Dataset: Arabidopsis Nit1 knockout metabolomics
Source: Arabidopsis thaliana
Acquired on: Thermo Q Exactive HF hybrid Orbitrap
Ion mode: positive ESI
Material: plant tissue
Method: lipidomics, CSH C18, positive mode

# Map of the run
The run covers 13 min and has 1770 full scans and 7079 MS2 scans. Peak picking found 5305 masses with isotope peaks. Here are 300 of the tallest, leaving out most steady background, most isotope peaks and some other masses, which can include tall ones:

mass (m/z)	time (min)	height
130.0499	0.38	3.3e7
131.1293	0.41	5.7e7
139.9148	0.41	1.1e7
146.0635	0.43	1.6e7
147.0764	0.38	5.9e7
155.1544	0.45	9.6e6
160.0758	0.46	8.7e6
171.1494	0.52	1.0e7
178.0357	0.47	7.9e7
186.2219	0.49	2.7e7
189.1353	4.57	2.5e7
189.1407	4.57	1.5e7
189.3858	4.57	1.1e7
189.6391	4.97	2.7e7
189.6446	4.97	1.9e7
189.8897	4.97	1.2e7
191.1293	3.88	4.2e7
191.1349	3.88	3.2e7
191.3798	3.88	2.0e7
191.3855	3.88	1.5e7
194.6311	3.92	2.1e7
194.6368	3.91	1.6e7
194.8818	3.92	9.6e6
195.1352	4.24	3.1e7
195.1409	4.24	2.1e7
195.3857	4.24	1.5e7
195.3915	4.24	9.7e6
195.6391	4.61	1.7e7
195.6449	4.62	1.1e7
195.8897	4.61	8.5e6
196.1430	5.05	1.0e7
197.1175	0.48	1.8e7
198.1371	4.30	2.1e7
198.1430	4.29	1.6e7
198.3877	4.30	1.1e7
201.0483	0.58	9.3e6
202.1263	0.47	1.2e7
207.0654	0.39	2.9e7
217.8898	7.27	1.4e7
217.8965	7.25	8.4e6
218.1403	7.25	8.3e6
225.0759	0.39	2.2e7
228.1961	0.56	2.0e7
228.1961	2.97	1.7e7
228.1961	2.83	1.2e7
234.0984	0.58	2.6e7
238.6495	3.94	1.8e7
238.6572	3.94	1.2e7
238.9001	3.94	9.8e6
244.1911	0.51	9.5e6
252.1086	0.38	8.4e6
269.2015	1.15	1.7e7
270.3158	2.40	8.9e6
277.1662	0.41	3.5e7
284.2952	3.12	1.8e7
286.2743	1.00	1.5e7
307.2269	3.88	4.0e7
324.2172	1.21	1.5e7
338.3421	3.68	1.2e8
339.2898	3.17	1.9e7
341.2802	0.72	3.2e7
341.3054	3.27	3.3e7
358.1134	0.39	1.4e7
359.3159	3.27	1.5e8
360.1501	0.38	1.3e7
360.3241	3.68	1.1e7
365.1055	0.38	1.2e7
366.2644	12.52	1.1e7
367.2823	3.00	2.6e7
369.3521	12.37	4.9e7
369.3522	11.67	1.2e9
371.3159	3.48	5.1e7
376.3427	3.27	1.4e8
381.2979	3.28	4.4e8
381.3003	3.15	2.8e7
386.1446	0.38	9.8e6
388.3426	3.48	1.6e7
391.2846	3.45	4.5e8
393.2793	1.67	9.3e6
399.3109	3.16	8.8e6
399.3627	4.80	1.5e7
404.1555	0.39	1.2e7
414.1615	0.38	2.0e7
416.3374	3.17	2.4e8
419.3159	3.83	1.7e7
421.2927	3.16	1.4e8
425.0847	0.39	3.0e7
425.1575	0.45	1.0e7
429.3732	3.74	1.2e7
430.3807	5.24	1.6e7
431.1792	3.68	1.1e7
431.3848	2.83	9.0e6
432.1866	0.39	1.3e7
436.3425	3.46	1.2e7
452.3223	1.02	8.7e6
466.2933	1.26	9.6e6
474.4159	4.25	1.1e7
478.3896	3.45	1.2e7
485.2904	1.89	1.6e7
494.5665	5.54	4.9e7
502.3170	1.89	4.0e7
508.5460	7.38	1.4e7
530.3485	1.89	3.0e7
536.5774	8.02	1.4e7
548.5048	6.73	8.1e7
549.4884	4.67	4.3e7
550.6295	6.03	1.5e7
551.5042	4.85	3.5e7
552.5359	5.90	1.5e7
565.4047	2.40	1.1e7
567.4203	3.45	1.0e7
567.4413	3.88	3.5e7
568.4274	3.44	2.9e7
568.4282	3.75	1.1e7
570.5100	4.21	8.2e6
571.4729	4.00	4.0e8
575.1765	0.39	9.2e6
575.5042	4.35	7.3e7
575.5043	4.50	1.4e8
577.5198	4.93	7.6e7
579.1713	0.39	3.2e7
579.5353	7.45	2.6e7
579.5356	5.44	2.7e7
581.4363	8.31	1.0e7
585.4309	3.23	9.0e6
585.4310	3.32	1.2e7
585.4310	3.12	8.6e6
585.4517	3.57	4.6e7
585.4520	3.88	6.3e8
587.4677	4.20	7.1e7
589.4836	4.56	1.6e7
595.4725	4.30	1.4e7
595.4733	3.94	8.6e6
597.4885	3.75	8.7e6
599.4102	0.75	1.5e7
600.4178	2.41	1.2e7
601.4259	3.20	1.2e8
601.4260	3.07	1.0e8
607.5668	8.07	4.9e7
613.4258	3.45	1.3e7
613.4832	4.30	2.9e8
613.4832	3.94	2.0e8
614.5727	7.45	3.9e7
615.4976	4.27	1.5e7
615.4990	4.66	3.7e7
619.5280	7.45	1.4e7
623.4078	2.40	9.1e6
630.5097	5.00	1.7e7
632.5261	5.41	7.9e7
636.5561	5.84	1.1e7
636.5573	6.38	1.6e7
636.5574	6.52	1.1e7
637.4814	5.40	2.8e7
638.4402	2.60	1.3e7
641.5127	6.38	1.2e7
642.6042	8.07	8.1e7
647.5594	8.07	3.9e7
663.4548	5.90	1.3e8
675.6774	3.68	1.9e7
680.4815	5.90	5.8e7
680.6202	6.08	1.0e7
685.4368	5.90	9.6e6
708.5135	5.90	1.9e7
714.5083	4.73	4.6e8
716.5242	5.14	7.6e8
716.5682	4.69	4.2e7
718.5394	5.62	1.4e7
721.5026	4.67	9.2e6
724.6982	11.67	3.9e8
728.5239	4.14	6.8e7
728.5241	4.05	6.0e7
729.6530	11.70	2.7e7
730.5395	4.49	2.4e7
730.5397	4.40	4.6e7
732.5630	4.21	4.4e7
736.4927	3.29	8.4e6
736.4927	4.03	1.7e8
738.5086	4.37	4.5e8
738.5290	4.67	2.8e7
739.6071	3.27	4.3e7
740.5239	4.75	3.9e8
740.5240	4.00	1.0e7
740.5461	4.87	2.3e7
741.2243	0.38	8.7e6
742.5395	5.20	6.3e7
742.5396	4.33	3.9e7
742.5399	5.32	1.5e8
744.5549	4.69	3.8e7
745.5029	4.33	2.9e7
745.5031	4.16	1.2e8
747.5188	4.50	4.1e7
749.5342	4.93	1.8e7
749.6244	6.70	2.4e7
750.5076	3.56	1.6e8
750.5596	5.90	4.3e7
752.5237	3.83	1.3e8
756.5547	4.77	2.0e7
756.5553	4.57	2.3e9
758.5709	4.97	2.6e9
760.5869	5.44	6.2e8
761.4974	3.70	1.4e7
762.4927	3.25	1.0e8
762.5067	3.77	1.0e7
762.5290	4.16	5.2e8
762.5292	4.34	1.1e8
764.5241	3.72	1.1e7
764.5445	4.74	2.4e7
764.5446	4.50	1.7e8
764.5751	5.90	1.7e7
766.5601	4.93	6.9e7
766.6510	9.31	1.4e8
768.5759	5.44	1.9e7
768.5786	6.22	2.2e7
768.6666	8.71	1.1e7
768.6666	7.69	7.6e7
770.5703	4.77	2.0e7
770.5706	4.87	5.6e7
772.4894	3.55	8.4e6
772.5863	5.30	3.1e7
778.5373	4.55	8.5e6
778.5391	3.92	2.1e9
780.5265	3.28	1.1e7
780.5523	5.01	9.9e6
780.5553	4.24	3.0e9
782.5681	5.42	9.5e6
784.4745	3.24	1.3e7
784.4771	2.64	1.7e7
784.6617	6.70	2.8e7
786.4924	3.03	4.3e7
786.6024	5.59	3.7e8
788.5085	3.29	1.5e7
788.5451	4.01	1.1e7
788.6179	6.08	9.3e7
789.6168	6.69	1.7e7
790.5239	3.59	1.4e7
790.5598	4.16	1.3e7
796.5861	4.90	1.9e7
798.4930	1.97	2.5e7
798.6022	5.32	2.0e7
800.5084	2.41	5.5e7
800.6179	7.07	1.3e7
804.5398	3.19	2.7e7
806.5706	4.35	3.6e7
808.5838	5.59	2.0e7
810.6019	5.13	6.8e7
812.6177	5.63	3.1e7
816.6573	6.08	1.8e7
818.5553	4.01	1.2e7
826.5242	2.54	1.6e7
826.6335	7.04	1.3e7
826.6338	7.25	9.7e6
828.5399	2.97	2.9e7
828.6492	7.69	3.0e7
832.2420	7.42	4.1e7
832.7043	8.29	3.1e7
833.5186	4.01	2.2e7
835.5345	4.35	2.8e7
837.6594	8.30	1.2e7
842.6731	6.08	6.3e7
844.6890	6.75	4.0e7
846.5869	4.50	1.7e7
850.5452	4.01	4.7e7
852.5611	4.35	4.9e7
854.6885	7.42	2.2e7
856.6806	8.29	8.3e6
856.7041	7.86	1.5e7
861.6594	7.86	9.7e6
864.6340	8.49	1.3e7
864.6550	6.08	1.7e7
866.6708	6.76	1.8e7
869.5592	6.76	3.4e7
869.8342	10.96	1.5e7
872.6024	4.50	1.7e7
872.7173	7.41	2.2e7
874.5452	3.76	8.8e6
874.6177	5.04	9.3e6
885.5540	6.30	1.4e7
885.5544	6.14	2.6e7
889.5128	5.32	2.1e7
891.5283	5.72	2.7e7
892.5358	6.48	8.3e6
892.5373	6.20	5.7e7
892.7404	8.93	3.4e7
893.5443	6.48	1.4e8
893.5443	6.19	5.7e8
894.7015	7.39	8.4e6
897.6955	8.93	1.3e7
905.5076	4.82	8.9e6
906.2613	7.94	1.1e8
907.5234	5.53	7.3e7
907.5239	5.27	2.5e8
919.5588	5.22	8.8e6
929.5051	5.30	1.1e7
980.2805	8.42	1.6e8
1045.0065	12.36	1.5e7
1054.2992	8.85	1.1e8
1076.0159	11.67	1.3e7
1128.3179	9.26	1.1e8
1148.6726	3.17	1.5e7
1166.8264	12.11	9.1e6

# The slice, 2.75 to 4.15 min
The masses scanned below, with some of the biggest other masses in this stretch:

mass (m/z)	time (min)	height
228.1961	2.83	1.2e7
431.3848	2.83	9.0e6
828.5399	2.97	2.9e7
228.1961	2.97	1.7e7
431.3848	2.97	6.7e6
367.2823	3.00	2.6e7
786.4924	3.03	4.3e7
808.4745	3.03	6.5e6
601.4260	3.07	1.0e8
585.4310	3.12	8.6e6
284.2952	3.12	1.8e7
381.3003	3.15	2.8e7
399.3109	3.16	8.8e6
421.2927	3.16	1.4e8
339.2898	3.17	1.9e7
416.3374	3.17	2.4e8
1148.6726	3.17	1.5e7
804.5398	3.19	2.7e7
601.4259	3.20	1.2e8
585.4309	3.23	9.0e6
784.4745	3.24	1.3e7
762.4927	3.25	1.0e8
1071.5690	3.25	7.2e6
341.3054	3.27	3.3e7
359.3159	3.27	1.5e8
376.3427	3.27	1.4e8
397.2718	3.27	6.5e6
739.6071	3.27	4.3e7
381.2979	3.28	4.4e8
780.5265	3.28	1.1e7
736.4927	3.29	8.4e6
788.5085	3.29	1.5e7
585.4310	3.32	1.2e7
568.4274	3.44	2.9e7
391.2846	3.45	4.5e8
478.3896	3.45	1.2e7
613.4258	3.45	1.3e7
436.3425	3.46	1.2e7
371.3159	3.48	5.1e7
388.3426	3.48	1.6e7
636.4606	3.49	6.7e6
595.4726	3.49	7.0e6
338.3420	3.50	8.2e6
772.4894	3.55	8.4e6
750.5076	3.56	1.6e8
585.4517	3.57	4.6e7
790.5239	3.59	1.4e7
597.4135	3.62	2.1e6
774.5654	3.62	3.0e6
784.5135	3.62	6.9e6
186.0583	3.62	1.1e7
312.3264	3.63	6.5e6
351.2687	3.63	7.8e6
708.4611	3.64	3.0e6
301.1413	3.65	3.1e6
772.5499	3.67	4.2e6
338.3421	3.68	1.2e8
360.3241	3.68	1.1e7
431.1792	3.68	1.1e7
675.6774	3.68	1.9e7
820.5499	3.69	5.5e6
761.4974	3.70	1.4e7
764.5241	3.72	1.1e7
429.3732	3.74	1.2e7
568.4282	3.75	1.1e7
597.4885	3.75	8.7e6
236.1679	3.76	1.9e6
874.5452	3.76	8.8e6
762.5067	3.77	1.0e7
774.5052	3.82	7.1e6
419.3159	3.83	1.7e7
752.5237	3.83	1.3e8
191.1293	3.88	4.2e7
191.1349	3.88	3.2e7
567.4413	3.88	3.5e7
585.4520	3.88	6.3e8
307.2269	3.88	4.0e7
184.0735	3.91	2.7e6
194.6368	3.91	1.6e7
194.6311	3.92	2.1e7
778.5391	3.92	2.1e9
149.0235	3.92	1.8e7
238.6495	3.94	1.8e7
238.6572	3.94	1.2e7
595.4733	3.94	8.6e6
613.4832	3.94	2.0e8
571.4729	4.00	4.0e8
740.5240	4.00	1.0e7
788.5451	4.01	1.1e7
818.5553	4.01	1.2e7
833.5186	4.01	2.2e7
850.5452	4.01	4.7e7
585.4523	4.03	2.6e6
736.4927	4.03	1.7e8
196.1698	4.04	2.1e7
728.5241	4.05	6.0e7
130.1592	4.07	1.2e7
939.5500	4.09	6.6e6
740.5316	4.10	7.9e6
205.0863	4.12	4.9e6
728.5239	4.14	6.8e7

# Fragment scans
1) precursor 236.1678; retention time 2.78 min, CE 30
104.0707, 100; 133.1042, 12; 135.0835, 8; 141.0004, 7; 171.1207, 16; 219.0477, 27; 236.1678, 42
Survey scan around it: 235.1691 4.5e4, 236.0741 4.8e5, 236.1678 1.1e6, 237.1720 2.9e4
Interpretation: Candidate ion formulas, none certain: C11H26NO2S+ 0.46. By mass alone: 104.0707 C4H10NO2+.

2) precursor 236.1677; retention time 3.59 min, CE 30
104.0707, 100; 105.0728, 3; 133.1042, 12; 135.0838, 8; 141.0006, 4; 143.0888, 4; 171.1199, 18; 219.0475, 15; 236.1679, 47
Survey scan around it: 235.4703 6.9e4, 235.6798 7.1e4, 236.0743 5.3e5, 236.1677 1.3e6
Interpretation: Candidate ion formulas, none certain: C11H26NO2S+ 0.34. By mass alone: 104.0707 C4H10NO2+.

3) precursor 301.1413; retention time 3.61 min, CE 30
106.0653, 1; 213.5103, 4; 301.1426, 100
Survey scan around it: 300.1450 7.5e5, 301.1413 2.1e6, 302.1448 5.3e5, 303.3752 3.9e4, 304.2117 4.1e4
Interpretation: Composition C16H22NaO4+; not identified further. Another ion of the same compound would help confirm this.

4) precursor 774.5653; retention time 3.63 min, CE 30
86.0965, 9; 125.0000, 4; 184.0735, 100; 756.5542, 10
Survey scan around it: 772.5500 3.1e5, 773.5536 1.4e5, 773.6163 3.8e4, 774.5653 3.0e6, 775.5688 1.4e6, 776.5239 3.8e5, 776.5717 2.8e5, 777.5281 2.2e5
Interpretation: Probably PC 34:2;O, C42H80NO9P, as [M+H]+. (p = 0.87).
Peaks:
  756.5542 C42H79NO8P+ (H2O lost)
  184.0735 C5H15NO4P+
  125.0000 C2H6O4P+
  86.0965 C5H12N+

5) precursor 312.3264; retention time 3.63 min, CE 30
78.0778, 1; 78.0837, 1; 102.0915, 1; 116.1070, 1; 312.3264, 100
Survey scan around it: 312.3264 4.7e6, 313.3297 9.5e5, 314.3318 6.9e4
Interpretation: Composition C20H42NO+; not identified further. A better scan would help confirm this.

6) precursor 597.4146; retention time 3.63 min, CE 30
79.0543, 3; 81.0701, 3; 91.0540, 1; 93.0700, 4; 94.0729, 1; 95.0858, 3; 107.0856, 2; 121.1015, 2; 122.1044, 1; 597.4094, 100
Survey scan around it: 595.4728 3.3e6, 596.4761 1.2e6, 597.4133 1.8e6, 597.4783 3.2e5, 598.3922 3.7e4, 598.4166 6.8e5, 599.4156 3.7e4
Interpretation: Candidate ion formulas, none certain: C37H57O6+ 0.22. By mass alone: 121.1015 C9H13+, 107.0856 C8H11+, 95.0858 C7H11+, 93.0700 C7H9+, 91.0540 C7H7+, 81.0701 C6H9+, 79.0543 C6H7+.

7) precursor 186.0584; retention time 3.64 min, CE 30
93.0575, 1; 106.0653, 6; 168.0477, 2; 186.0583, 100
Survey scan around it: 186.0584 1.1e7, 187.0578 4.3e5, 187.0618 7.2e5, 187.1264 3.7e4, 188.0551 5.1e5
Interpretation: Tentative composition C8H12NO2S+. The call may need more than this one scan. (p = 0.81).
Peaks:
  186.0583 C8H12NO2S+ (precursor)
  168.0477 C8H10NOS+ (H2O lost)
  106.0653 C7H8N+ (CH4O2S lost)
  93.0575 C6H7N+•

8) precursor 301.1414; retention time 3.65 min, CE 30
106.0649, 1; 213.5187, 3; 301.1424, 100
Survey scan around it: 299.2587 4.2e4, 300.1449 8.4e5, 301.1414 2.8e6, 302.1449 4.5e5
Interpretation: Composition C16H22NaO4+; not identified further. Another ion of the same compound would help confirm this.

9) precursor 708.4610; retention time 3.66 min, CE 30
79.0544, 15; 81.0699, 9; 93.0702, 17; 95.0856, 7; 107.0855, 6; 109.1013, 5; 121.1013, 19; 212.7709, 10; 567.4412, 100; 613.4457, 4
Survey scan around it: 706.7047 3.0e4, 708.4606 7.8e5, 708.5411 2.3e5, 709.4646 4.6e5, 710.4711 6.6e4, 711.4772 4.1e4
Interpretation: [M+H]+ of PE 34:6, C39H66NO8P (rule-based lipid annotation).
Peaks:
  567.4412 C37H59O4+
  121.1013 C9H13+
  109.1013 C8H13+
  107.0855 C8H11+
  95.0856 C7H11+
  93.0702 C7H9+
  81.0699 C6H9+
  79.0544 C6H7+

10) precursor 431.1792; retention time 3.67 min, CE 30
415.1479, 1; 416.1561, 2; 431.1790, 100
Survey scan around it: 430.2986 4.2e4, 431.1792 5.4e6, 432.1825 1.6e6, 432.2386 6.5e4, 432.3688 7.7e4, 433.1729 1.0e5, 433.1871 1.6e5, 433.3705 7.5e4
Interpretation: Tentative composition C26H27N2O2S+. (p = 0.60).
Candidates for C26H26N2O2S [M+H]+, with the chance of each:
  CC(C)(C)c1ccc2oc(-c3ccc(-c4nc5cc(C(C)(C)C)ccc5o4)s3)nc2c1: 0.32
  CC1(C)CCN2CCC(C)(C)c3c2c1cc1cc(-c2nc4ccccc4s2)c(=O)oc31: 0.21
  other: 0.47
Peaks:
  431.1790 C26H27N2O2S+ (precursor)
  416.1561 C25H24N2O2S+•
  415.1479 C25H23N2O2S+ (CH4 lost)

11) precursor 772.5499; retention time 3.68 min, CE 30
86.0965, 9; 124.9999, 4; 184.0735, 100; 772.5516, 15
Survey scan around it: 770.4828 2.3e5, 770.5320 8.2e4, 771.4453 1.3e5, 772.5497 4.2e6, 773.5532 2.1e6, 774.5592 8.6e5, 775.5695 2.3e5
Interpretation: Probably PC 34:3;O, C42H78NO9P, as [M+H]+. (p = 0.87).
Peaks:
  772.5516 C42H79NO9P+ (precursor)
  184.0735 C5H15NO4P+
  124.9999 C2H6O4P+
  86.0965 C5H12N+

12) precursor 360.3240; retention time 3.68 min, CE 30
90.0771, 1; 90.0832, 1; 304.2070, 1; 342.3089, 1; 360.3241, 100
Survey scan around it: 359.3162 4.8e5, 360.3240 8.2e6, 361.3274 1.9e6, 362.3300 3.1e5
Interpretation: Composition C22H43NNaO+; not identified further. Another ion of the same compound would help confirm this.

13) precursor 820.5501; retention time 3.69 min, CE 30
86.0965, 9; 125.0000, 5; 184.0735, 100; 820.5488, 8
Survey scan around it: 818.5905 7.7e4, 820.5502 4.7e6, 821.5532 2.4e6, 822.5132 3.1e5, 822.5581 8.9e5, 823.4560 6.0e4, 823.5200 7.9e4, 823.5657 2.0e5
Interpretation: Probably PC 38:7;O, C46H78NO9P, as [M+H]+. (p = 0.89).
Peaks:
  820.5488 C46H79NO9P+ (precursor)
  184.0735 C5H15NO4P+
  125.0000 C2H6O4P+
  86.0965 C5H12N+

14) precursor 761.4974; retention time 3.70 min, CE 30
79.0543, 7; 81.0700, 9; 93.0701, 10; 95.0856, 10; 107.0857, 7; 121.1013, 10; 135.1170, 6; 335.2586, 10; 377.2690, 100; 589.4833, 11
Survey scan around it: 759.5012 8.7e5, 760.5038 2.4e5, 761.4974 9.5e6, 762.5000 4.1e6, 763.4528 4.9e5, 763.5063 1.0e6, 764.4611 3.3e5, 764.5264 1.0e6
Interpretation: Tentative composition C40H74O11P+.
Peaks:
  589.4833 C37H65O5+
  377.2690 C23H37O4+
  335.2586 C21H35O3+
  135.1170 C10H15+
  121.1013 C9H13+
  107.0857 C8H11+
  95.0856 C7H11+
  93.0701 C7H9+
  81.0700 C6H9+
  79.0543 C6H7+

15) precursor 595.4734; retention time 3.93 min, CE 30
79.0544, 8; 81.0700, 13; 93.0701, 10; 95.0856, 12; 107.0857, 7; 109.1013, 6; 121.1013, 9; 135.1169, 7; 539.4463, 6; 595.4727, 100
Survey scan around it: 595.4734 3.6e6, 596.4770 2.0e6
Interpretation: Composition C39H63O4+; not identified further. (p = 1.00).
Peaks:
  595.4727 C39H63O4+ (precursor)
  539.4463 C36H59O3+ (C3H4O lost)
  135.1169 C10H15+
  121.1013 C9H13+
  109.1013 C8H13+
  107.0857 C8H11+
  95.0856 C7H11+
  93.0701 C7H9+
  81.0700 C6H9+
  79.0544 C6H7+

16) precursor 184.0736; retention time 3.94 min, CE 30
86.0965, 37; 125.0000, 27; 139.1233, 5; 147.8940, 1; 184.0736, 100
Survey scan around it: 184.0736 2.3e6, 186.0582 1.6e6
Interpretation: Composition C5H15NO4P+; not identified further. (p = 0.99).
Peaks:
  184.0736 C5H15NO4P+ (precursor)
  125.0000 C2H6O4P+ (C3H9N lost)
  86.0965 C5H12N+ (H3PO4 lost)

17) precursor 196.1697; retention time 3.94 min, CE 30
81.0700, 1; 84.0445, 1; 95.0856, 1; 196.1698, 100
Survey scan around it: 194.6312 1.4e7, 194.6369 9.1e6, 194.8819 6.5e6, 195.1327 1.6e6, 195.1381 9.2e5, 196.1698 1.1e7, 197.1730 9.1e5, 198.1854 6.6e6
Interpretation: Composition C12H22NO+; not identified further. (p = 1.00).
Peaks:
  196.1698 C12H22NO+ (precursor)
  95.0856 C7H11+
  84.0445 C4H6NO+
  81.0700 C6H9+

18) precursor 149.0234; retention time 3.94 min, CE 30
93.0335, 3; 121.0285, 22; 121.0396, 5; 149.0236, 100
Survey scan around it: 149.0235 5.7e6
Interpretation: Composition C8H5O3+; not identified further. Possibly formed in the source. (p = 1.00).
Peaks:
  149.0236 C8H5O3+ (precursor)
  121.0285 C7H5O2+ (CO lost)
  93.0335 C6H5O+ (C2O2 lost)

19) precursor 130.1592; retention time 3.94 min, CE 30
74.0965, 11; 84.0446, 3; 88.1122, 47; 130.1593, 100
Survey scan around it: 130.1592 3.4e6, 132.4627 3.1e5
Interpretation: Composition C8H20N+; not identified further. (p = 1.00).
Peaks:
  130.1593 C8H20N+ (precursor)
  88.1122 C5H14N+ (C3H6 lost)
  74.0965 C4H12N+ (C4H8 lost)

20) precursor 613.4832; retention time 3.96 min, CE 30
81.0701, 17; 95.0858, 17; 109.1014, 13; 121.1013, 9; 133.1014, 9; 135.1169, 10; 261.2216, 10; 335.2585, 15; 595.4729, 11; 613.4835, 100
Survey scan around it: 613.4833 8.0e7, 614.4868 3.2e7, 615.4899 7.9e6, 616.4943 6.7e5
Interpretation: Composition C39H65O5+; not identified further. (p = 1.00).
Peaks:
  613.4835 C39H65O5+ (precursor)
  595.4729 C39H63O4+ (H2O lost)
  335.2585 C21H35O3+
  261.2216 C18H29O+
  135.1169 C10H15+
  133.1014 C10H13+
  121.1013 C9H13+
  109.1014 C8H13+
  95.0858 C7H11+
  81.0701 C6H9+

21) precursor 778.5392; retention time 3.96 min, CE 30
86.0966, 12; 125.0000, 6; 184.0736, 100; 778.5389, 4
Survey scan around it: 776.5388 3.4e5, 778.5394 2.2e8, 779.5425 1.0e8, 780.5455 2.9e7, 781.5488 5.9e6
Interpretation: C44H77NO8P+; most likely C44H76NO8P as [M+H]+. No structure assigned. (p = 0.97). Class: Glycerophospholipids.
Peaks:
  778.5389 C44H77NO8P+ (precursor)
  184.0736 C5H15NO4P+
  125.0000 C2H6O4P+
  86.0966 C5H12N+

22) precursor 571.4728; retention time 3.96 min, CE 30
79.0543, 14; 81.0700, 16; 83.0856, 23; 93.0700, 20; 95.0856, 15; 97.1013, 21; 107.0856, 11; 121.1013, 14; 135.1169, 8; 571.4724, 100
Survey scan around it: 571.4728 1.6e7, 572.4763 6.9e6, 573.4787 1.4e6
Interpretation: Composition C37H63O4+; not identified further. (p = 0.99). Class: Glycerolipids.
Peaks:
  571.4724 C37H63O4+ (precursor)
  135.1169 C10H15+
  121.1013 C9H13+
  107.0856 C8H11+
  97.1013 C7H13+
  95.0856 C7H11+
  93.0700 C7H9+
  83.0856 C6H11+
  81.0700 C6H9+
  79.0543 C6H7+

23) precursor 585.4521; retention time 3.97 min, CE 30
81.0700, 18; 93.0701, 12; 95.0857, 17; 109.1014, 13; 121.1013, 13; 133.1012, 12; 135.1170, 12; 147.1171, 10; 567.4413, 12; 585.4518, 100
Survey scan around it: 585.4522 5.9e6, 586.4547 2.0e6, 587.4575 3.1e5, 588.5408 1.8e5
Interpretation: Composition C37H61O5+; not identified further. (p = 0.96).
Peaks:
  585.4518 C37H61O5+ (precursor)
  567.4413 C37H59O4+ (H2O lost)
  147.1171 C11H15+
  135.1170 C10H15+
  133.1012 C10H13+
  121.1013 C9H13+
  109.1014 C8H13+
  95.0857 C7H11+
  93.0701 C7H9+
  81.0700 C6H9+

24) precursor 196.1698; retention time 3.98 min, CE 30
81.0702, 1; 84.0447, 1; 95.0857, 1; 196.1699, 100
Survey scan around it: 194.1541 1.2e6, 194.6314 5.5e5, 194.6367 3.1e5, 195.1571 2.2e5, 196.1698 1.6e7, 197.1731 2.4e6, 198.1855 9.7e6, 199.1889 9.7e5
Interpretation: Composition C12H22NO+; not identified further. (p = 1.00).
Peaks:
  196.1699 C12H22NO+ (precursor)
  95.0857 C7H11+
  84.0447 C4H6NO+
  81.0702 C6H9+

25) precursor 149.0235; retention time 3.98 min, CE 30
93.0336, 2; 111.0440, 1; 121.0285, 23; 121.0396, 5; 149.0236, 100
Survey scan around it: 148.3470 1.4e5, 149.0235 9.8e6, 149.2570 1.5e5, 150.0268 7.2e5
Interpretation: Composition C8H5O3+; not identified further. Possibly formed in the source. (p = 1.00).
Peaks:
  149.0236 C8H5O3+ (precursor)
  121.0285 C7H5O2+ (CO lost)
  93.0336 C6H5O+ (C2O2 lost)

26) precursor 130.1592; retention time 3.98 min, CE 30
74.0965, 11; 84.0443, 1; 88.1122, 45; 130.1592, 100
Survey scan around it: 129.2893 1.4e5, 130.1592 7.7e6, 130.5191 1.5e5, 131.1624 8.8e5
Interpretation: Composition C8H20N+; not identified further. (p = 1.00).
Peaks:
  130.1592 C8H20N+ (precursor)
  88.1122 C5H14N+ (C3H6 lost)
  74.0965 C4H12N+ (C4H8 lost)

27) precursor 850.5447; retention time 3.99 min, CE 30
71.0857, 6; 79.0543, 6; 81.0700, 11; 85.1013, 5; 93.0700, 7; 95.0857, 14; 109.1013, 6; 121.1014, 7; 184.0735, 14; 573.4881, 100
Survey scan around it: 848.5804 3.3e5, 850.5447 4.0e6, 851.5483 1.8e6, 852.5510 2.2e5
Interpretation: [M+NH4]+ of PI 34:3, C43H77O13P (rule-based lipid annotation).
Peaks:
  573.4881 C37H65O4+
  121.1014 C9H13+
  109.1013 C8H13+
  95.0857 C7H11+
  93.0700 C7H9+
  85.1013 C6H13+
  81.0700 C6H9+
  79.0543 C6H7+
  71.0857 C5H11+

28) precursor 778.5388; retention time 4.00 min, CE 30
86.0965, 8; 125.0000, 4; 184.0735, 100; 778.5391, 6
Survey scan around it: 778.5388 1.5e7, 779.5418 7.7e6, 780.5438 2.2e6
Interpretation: C44H77NO8P+; most likely C44H76NO8P as [M+H]+. No structure assigned. (p = 0.97).
Peaks:
  778.5391 C44H77NO8P+ (precursor)
  184.0735 C5H15NO4P+
  125.0000 C2H6O4P+
  86.0965 C5H12N+

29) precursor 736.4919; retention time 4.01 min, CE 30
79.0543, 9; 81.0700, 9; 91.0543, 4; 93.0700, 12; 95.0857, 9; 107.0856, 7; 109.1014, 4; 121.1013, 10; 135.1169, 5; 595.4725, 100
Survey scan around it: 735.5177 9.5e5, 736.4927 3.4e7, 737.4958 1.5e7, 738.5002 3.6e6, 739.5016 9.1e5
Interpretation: phosphatidylethanolamine; PE 36:6; C41H70NO8P; [M+H]+.
Peaks:
  595.4725 C39H63O4+
  135.1169 C10H15+
  121.1013 C9H13+
  109.1014 C8H13+
  107.0856 C8H11+
  95.0857 C7H11+
  93.0700 C7H9+
  91.0543 C7H7+
  81.0700 C6H9+
  79.0543 C6H7+

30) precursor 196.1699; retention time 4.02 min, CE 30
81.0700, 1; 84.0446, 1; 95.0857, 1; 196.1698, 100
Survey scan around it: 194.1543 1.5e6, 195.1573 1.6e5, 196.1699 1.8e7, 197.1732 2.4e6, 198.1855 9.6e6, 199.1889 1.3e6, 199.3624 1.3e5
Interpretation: Composition C12H22NO+; not identified further. (p = 1.00).
Peaks:
  196.1698 C12H22NO+ (precursor)
  95.0857 C7H11+
  84.0446 C4H6NO+
  81.0700 C6H9+

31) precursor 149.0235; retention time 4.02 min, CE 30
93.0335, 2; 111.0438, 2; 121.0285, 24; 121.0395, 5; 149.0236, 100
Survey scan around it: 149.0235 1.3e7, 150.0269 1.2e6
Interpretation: Composition C8H5O3+; not identified further. (p = 1.00).
Peaks:
  149.0236 C8H5O3+ (precursor)
  121.0285 C7H5O2+ (CO lost)
  93.0335 C6H5O+ (C2O2 lost)

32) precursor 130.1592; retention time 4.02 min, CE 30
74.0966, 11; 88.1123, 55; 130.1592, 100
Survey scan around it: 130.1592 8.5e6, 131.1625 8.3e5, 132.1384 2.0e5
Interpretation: Composition C8H20N+; not identified further. (p = 1.00). Class: Organonitrogen compounds.
Peaks:
  130.1592 C8H20N+ (precursor)
  88.1123 C5H14N+ (C3H6 lost)
  74.0966 C4H12N+ (C4H8 lost)

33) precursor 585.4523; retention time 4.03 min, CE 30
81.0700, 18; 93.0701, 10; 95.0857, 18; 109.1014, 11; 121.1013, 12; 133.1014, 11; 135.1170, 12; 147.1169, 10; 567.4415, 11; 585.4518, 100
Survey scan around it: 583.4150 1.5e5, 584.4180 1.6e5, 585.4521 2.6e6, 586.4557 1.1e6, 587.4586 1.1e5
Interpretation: Composition C37H61O5+; not identified further. (p = 0.96).
Peaks:
  585.4518 C37H61O5+ (precursor)
  567.4415 C37H59O4+ (H2O lost)
  147.1169 C11H15+
  135.1170 C10H15+
  133.1014 C10H13+
  121.1013 C9H13+
  109.1014 C8H13+
  95.0857 C7H11+
  93.0701 C7H9+
  81.0700 C6H9+

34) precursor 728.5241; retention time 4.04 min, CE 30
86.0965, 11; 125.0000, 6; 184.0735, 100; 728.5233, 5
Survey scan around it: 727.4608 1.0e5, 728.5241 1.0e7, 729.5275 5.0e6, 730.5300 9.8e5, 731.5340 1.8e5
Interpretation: Lipid PC 32:3 (C40H74NO8P, [M+H]+); chains and positions are not fixed. (p = 0.97).
Peaks:
  728.5233 C40H75NO8P+ (precursor)
  184.0735 C5H15NO4P+
  125.0000 C2H6O4P+
  86.0965 C5H12N+

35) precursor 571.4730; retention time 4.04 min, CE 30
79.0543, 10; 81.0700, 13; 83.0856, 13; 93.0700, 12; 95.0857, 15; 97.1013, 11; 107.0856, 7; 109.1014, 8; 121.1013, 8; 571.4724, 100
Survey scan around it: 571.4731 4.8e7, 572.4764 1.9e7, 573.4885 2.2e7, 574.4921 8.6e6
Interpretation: Composition C37H63O4+; not identified further. (p = 0.93).
Peaks:
  571.4724 C37H63O4+ (precursor)
  121.1013 C9H13+
  109.1014 C8H13+
  107.0856 C8H11+
  97.1013 C7H13+
  95.0857 C7H11+
  93.0700 C7H9+
  83.0856 C6H11+
  81.0700 C6H9+
  79.0543 C6H7+

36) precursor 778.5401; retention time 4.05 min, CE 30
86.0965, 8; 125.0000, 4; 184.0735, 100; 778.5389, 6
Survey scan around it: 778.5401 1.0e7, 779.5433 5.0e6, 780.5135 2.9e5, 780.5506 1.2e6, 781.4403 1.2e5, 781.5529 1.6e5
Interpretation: phosphatidylcholine; PC 36:6; C44H76NO8P; [M+H]+.
Peaks:
  778.5389 C44H77NO8P+ (precursor)
  184.0735 C5H15NO4P+
  125.0000 C2H6O4P+
  86.0965 C5H12N+

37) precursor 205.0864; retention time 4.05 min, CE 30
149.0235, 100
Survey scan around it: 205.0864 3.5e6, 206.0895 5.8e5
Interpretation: Composition C12H13O3+; not identified further. Possibly formed in the source. (p = 0.96).
Peaks:
  149.0235 C8H5O3+ (C4H8 lost)

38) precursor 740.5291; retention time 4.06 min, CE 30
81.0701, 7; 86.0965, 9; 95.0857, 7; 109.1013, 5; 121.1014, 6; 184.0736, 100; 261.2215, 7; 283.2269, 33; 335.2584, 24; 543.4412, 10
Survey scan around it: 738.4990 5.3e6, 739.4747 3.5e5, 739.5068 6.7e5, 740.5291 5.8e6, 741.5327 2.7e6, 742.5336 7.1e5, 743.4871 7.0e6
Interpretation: The fragments point to monogalactosyldiacylglycerol: MGDG 14:1_18:3, C41H70O10, [M+NH4]+. Double-bond positions are not determined.
Peaks:
  543.4412 C35H59O4+
  335.2584 C21H35O3+
  283.2269 C17H31O3+
  261.2215 C18H29O+
  121.1014 C9H13+
  109.1013 C8H13+
  95.0857 C7H11+
  81.0701 C6H9+

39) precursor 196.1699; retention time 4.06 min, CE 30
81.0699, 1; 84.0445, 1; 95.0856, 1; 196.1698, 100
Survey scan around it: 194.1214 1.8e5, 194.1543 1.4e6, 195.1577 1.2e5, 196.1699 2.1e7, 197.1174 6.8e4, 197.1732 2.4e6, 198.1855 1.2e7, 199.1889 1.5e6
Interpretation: Composition C12H22NO+; not identified further. (p = 1.00).
Peaks:
  196.1698 C12H22NO+ (precursor)
  95.0856 C7H11+
  84.0445 C4H6NO+
  81.0699 C6H9+

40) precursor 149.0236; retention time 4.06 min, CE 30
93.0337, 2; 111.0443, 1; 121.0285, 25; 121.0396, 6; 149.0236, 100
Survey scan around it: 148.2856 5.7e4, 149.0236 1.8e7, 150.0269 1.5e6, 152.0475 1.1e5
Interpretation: Composition C8H5O3+; not identified further. (p = 1.00).
Peaks:
  149.0236 C8H5O3+ (precursor)
  121.0285 C7H5O2+ (CO lost)
  93.0337 C6H5O+ (C2O2 lost)

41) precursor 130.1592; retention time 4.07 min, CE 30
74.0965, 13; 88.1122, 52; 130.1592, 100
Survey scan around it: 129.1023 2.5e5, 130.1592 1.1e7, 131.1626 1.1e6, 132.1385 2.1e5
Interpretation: Composition C8H20N+; not identified further. (p = 1.00).
Peaks:
  130.1592 C8H20N+ (precursor)
  88.1122 C5H14N+ (C3H6 lost)
  74.0965 C4H12N+ (C4H8 lost)

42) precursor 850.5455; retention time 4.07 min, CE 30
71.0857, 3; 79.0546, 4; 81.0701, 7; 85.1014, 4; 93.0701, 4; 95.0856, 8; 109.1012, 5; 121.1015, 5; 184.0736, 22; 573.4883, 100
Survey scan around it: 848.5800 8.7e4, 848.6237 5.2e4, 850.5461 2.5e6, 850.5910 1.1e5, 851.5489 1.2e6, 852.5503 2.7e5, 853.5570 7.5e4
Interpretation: Composition C43H81NO13P+; not identified further. (p = 0.99).
Peaks:
  573.4883 C37H65O4+
  184.0736 C5H15NO4P+
  121.1015 C9H13+
  109.1012 C8H13+
  95.0856 C7H11+
  93.0701 C7H9+
  85.1014 C6H13+
  81.0701 C6H9+
  79.0546 C6H7+

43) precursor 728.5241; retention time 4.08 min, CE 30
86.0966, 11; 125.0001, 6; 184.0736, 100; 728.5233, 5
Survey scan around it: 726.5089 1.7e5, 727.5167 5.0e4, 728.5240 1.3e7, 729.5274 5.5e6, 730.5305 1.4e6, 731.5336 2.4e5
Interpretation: Lipid PC 32:3 (C40H74NO8P, [M+H]+); chains and positions are not fixed. (p = 0.97).
Peaks:
  728.5233 C40H75NO8P+ (precursor)
  184.0736 C5H15NO4P+
  125.0001 C2H6O4P+
  86.0966 C5H12N+

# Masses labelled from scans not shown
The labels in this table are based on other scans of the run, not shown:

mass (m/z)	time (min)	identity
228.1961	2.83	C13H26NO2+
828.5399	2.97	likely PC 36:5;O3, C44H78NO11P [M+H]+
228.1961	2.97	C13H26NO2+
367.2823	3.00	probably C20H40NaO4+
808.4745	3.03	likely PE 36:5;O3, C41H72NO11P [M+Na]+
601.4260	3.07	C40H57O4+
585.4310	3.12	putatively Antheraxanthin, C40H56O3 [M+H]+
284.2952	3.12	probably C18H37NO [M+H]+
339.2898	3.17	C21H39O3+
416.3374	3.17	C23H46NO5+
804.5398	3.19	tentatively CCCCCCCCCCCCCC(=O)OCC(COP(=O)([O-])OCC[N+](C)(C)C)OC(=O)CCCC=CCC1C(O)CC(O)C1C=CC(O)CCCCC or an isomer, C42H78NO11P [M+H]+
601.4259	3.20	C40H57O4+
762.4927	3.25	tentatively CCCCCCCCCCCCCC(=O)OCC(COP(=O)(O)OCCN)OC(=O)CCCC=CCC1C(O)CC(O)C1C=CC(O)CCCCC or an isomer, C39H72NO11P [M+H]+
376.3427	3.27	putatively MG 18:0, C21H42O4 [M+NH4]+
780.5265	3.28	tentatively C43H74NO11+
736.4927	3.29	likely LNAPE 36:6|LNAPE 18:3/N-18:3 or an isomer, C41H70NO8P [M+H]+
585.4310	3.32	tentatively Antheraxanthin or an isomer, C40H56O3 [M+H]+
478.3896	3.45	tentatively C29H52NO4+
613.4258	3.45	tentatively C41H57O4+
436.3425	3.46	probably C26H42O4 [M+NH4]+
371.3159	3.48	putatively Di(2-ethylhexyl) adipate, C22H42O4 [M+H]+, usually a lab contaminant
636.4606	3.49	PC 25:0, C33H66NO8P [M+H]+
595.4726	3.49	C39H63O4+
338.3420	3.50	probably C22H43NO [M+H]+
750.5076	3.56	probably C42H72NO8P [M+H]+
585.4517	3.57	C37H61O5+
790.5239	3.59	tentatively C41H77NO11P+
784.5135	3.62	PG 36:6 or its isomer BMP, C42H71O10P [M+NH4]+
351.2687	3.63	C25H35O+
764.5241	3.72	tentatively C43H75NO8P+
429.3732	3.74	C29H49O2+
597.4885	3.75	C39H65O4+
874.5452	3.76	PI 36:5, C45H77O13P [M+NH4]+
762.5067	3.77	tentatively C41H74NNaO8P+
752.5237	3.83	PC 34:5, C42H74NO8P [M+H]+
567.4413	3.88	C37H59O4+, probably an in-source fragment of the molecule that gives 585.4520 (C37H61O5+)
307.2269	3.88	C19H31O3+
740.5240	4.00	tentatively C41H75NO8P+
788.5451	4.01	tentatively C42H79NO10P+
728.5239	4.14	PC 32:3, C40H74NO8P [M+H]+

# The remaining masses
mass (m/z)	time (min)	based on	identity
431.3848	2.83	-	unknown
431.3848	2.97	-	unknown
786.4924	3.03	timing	probably [M+H]+ of the molecule that gives 808.4745 (likely PE 36:5;O3)
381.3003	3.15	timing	probably [M+H-H2O]+ of the molecule that gives 416.3374 (C23H42O5)
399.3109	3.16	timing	probably [M+H]+ of the molecule that gives 416.3374 (C23H42O5)
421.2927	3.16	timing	probably [M+Na]+ of the molecule that gives 416.3374 (C23H42O5)
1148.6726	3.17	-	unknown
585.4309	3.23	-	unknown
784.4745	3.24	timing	probably [M+Na]+ of the molecule that gives 762.4927 (C39H72NO11P)
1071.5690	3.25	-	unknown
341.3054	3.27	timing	probably [M+H-H2O]+ of the molecule that gives 376.3427 (putatively MG 18:0)
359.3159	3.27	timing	probably [M+H]+ of the molecule that gives 376.3427 (putatively MG 18:0)
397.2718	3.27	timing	probably [M+K]+ of the molecule that gives 376.3427 (putatively MG 18:0)
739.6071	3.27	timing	probably [2M+Na]+ of the molecule that gives 376.3427 (putatively MG 18:0)
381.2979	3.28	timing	probably [M+Na]+ of the molecule that gives 376.3427 (putatively MG 18:0)
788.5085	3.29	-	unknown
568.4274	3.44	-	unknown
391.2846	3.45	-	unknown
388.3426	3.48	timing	probably [M+NH4]+ of the molecule that gives 371.3159 (putatively Di(2-ethylhexyl) adipate), usually a lab contaminant
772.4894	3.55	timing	probably [M+Na]+ of the molecule that gives 750.5076 (C42H72NO8P)
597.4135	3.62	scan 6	unknown
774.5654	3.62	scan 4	likely PC 34:2;O, C42H80NO9P [M+H]+
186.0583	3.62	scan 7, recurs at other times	tentatively C8H12NO2S+ (perhaps background, or a peak's tail)
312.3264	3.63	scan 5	probably C20H42NO+
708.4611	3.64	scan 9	PE 34:6, C39H66NO8P [M+H]+
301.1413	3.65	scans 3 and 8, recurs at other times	probably C16H22NaO4+ (perhaps background, or a peak's tail)
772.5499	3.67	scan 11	likely PC 34:3;O, C42H78NO9P [M+H]+
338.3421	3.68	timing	probably [M+H]+ of the molecule that gives 360.3241 (C22H43NO)
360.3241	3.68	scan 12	probably C22H43NNaO+, which with 338.3421 and 675.6774 fits [M+Na]+ of C22H43NO
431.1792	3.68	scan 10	tentatively C26H27N2O2S+
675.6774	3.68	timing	probably [2M+H]+ of the molecule that gives 360.3241 (C22H43NO)
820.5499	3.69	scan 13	likely PC 38:7;O, C46H78NO9P [M+H]+
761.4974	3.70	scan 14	tentatively C40H74O11P+
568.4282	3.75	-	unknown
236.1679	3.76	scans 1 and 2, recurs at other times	unknown (perhaps background, or a peak's tail)
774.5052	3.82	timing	probably [M+Na]+ of the molecule that gives 752.5237 (PC 34:5)
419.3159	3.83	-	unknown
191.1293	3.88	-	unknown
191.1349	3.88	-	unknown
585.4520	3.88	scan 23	C37H61O5+
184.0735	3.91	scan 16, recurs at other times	C5H15NO4P+ (perhaps background, or a peak's tail)
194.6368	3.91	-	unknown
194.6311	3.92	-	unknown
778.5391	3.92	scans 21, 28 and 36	PC 36:6, C44H76NO8P [M+H]+
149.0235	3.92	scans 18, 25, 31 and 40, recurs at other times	C8H5O3+ (perhaps background, or a peak's tail)
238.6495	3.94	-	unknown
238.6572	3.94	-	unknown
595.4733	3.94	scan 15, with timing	C39H63O4+, probably an in-source fragment of the molecule that gives 613.4832 (C39H65O5+)
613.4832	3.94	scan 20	C39H65O5+
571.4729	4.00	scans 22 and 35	C37H63O4+
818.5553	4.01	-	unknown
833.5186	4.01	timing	probably [M+H]+ of the molecule that gives 850.5452 (PI 34:3)
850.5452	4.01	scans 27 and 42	PI 34:3, C43H77O13P [M+NH4]+
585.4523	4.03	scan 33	C37H61O5+
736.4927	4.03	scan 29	PE 36:6, C41H70NO8P [M+H]+
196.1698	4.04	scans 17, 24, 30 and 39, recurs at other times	C12H22NO+ (perhaps background, or a peak's tail)
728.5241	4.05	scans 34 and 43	PC 32:3, C40H74NO8P [M+H]+
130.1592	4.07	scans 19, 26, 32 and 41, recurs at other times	C8H20N+ (perhaps background, or a peak's tail)
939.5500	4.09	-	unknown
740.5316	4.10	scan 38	MGDG 14:1_18:3, C41H70O10 [M+NH4]+
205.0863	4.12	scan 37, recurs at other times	C12H13O3+ (perhaps background, or a peak's tail)

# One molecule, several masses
- At 3.03 min, 2 masses probably come from one molecule, likely PE 36:5;O3 (C41H72NO11P): 808.4745 [M+Na]+ and 786.4924 [M+H]+.
- At 3.17 min, 4 masses probably come from one molecule, C23H42O5: 416.3374 [M+NH4]+, 399.3109 [M+H]+, 421.2927 [M+Na]+ and 381.3003 [M+H-H2O]+.
- At 3.25 min, 2 masses probably come from one molecule, tentatively CCCCCCCCCCCCCC(=O)OCC(COP(=O)(O)OCCN)OC(=O)CCCC=CCC1C(O)CC(O)C1C=CC(O)CCCCC or an isomer (C39H72NO11P): 762.4927 [M+H]+ and 784.4745 [M+Na]+.
- At 3.27 min, 6 masses probably come from one molecule, putatively MG 18:0 (C21H42O4): 376.3427 [M+NH4]+, 359.3159 [M+H]+, 381.2979 [M+Na]+, 397.2718 [M+K]+, 341.3054 [M+H-H2O]+ and 739.6071 [2M+Na]+.
- At 3.48 min, 2 masses probably come from one molecule, putatively Di(2-ethylhexyl) adipate (C22H42O4), usually a lab contaminant: 371.3159 [M+H]+ and 388.3426 [M+NH4]+.
- At 3.56 min, 2 masses probably come from one molecule, C42H72NO8P: 750.5076 [M+H]+ and 772.4894 [M+Na]+.
- At 3.68 min, 3 masses probably come from one molecule, C22H43NO: 360.3241 [M+Na]+, 338.3421 [M+H]+ and 675.6774 [2M+H]+.
- At 3.83 min, 2 masses probably come from one molecule, PC 34:5 (C42H74NO8P): 752.5237 [M+H]+ and 774.5052 [M+Na]+.
- At 4.01 min, 2 masses probably come from one molecule, PI 34:3 (C43H77O13P): 850.5452 [M+NH4]+ and 833.5186 [M+H]+.